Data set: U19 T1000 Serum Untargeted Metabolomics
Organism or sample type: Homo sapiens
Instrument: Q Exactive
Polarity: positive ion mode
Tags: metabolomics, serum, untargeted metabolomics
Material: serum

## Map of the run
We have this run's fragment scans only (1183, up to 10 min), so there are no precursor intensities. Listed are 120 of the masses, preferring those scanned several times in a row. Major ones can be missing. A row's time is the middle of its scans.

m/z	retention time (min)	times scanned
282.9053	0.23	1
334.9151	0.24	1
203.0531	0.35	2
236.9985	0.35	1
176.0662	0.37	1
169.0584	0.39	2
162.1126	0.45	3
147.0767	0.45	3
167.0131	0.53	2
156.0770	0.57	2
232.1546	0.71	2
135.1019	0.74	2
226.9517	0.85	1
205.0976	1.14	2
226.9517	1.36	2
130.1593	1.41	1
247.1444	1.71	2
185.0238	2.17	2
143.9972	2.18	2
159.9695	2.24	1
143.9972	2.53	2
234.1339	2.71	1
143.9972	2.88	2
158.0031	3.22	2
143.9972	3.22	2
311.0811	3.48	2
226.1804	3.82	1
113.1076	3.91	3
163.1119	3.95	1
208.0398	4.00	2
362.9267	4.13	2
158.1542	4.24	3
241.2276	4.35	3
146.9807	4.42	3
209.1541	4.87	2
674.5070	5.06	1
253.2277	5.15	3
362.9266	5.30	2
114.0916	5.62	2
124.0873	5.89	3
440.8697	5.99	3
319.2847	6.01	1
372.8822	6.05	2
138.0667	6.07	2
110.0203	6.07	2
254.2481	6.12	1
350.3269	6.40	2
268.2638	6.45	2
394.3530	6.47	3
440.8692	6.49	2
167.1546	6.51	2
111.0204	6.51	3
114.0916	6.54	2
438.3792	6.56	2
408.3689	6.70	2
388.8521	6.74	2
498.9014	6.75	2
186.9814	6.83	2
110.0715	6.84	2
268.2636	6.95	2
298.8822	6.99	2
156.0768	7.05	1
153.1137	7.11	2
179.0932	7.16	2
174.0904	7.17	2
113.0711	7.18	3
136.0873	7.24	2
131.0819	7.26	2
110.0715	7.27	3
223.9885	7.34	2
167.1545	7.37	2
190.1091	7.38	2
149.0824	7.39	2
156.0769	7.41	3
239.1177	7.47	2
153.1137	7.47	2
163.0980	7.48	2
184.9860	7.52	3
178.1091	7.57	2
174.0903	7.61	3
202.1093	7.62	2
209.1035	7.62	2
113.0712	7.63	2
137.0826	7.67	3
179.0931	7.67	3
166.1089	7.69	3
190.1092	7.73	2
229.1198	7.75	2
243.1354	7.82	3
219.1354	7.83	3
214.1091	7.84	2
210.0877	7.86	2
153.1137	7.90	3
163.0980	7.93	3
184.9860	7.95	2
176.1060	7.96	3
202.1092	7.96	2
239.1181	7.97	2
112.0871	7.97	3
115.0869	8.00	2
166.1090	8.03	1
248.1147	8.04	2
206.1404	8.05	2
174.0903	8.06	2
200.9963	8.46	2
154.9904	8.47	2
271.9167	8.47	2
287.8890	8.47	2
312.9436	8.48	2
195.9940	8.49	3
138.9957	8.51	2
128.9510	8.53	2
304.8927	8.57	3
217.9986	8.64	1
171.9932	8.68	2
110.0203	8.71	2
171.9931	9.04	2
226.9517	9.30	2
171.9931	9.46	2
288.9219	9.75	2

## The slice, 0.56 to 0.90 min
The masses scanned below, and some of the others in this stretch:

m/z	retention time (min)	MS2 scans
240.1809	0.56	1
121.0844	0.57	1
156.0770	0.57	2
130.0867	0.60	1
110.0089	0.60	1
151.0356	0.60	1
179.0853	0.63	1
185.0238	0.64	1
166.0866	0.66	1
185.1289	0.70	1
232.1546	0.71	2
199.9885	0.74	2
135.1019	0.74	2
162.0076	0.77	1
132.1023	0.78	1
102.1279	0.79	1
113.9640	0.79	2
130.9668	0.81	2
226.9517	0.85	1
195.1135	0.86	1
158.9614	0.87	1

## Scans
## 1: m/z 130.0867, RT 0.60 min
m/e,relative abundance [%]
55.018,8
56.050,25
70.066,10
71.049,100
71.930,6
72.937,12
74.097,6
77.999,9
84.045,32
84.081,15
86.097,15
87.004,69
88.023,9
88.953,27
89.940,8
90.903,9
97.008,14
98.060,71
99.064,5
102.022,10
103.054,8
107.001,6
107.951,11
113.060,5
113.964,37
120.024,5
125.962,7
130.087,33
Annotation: C6H12NO2+; most likely C6H11NO2 as [M+H]+. No structure assigned.
Peak assignments: 55.018 = C3H3O+; 56.050 = C3H6N+; 70.066 = C4H8N+; 71.049 = C4H7O+; 74.097 = C4H12N+; 84.045 = C4H6NO+; 84.081 = C5H10N+; 86.097 = C5H12N+; 98.060 = C5H8NO+; 113.060 = C6H9O2+; 130.087 = precursor

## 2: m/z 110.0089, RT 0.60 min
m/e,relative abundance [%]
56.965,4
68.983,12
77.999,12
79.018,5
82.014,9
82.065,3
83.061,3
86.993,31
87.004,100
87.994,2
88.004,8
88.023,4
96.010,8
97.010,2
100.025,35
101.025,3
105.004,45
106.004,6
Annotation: Likely magnesium adduct ion: MgC3H4NO2+.

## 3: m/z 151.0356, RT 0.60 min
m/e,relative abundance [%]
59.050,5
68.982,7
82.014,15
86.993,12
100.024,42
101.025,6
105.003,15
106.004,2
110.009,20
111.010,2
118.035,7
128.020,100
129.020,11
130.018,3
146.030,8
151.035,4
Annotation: Likely magnesium adduct ion: MgC5H7N2O2+.

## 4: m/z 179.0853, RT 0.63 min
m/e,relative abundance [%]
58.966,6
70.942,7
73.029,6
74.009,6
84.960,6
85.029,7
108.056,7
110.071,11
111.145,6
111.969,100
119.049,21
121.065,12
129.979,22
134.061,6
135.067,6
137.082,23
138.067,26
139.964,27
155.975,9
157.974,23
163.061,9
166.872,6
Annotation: Low-mass fragments fit 73.029 C3H5O2+.

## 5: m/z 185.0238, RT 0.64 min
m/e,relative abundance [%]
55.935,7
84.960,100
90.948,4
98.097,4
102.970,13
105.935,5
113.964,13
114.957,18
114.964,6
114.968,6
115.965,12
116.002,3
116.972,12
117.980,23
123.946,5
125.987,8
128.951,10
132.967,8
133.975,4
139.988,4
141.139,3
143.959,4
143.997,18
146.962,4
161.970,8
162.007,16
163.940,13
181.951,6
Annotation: Reads as inorganic or metal-containing ion.

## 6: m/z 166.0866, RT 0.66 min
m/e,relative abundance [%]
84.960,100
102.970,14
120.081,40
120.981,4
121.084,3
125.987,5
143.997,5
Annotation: Composition C9H12NO2+; not identified further. This scan alone may not settle the call. Much of the strong signal is not assigned to this ion.

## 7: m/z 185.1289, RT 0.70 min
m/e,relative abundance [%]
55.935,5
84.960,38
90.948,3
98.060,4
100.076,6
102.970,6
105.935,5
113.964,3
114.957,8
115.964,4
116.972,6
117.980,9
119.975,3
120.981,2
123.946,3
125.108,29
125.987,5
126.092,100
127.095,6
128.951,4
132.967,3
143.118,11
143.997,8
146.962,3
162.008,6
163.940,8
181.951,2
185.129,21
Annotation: Tentatively N-[3-(2-oxopyrrolidin-1-yl)propyl]acetamide, CC(=O)NCCCN1CCCC1=O (C9H16N2O2, [M+H]+).
Peak assignments: 98.060 = C5H8NO+; 100.076 = C5H10NO+; 125.108 = C7H13N2+; 126.092 = C7H12NO+; 143.118 = C7H15N2O+; 185.129 = precursor
Chance of each structure for C9H16N2O2 [M+H]+: 51% N-[3-(2-oxopyrrolidin-1-yl)propyl]acetamide, CC(=O)NCCCN1CCCC1=O; 49% none of these

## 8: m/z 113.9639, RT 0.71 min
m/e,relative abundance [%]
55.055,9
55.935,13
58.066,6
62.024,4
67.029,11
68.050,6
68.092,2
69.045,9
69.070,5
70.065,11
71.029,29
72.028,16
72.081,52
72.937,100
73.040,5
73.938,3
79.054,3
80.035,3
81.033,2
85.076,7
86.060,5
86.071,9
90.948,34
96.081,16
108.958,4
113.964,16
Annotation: Likely iron adduct ion: FeC2H4NO+. This scan alone may not settle the call.

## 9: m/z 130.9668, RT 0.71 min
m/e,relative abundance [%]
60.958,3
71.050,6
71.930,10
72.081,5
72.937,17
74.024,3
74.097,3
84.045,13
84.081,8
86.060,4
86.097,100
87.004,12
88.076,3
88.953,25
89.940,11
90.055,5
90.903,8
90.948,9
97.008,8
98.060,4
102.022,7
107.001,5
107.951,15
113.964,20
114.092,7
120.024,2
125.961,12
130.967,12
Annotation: Likely iron adduct ion: FeC2H5NO2+.

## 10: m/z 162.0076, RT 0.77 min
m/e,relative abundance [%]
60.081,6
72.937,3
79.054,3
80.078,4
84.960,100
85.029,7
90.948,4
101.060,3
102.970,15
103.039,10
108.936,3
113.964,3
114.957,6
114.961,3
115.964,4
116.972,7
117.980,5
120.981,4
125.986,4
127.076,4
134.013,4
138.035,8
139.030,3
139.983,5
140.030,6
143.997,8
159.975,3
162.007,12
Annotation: Reads as inorganic or metal-containing ion.

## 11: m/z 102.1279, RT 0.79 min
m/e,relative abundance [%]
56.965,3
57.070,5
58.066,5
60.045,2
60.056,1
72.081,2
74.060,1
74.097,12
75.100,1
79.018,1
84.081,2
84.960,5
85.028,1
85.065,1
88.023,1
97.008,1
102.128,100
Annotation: C6H16N+; most likely C6H15N as [M+H]+. No structure assigned. Class: Organonitrogen compounds.
Peak assignments: 57.070 = C4H9+; 58.066 = C3H8N+; 72.081 = C4H10N+; 74.097 = C4H12N+; 102.128 = precursor
Chance of each structure for C6H15N [M+H]+: 61% Triethylamine, CCN(CC)CC; 39% none of these

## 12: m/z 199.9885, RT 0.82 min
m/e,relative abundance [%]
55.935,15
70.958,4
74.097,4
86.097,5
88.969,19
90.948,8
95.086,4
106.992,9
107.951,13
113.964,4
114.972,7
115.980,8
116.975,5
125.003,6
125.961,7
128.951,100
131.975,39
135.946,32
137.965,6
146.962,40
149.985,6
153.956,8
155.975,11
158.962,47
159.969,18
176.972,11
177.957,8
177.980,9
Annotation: Reads as inorganic or metal-containing ion.

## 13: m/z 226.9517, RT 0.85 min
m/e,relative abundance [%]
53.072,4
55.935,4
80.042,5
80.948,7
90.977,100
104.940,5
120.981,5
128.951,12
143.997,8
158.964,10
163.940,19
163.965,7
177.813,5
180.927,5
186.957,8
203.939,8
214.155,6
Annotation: Reads as salt cluster ion.

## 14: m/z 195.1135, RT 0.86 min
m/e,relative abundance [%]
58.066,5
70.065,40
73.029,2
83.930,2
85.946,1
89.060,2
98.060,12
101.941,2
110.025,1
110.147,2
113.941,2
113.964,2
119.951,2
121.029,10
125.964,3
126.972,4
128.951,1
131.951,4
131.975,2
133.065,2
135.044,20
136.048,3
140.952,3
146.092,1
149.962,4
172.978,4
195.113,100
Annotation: [M+H]+ of C10H14N2O2; a weak lead is O=C1C2CCCN2C(=O)C2CCCN12 or something close to it.
Peak assignments: 58.066 = C3H8N+; 70.065 = C4H8N+; 73.029 = C3H5O2+; 98.060 = C5H8NO+; 121.029 = C7H5O2+; 133.065 = C9H9O+; 135.044 = C8H7O2+; 195.113 = precursor

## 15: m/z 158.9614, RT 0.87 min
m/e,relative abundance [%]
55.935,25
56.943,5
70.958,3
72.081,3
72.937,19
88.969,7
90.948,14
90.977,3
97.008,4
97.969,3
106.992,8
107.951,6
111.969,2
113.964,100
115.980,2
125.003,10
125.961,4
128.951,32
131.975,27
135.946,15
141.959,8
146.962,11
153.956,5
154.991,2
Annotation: Reads as salt cluster ion.

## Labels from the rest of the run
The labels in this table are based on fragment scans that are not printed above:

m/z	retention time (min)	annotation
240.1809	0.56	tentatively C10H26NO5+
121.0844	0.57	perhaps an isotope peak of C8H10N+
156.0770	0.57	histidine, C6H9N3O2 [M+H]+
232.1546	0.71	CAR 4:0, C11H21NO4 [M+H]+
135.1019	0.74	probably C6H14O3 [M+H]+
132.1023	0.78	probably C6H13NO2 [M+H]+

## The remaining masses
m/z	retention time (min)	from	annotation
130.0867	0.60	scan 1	probably C6H11NO2 [M+H]+
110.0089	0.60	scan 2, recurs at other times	probably a magnesium adduct ion (perhaps background, or a peak's tail)
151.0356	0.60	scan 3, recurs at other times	probably a magnesium adduct ion (perhaps background, or a peak's tail)
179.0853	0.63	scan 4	unassigned
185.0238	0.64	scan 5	probably an inorganic or metal-containing ion
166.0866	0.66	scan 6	probably C9H12NO2+ (the spectrum may be mixed)
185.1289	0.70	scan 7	tentatively N-[3-(2-oxopyrrolidin-1-yl)propyl]acetamide, C9H16N2O2 [M+H]+
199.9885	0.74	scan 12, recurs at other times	probably an inorganic or metal-containing ion (perhaps background, or a peak's tail)
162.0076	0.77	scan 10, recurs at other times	probably an inorganic or metal-containing ion (perhaps background, or a peak's tail)
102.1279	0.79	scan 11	probably C6H15N [M+H]+
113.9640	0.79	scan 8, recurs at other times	probably an iron adduct ion (perhaps background, or a peak's tail)
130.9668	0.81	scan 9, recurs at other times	probably an iron adduct ion (perhaps background, or a peak's tail)
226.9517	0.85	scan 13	probably a salt cluster ion
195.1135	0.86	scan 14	tentatively O=C1C2CCCN2C(=O)C2CCCN12 or an isomer, C10H14N2O2 [M+H]+
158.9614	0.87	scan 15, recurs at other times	probably a salt cluster ion (perhaps background, or a peak's tail)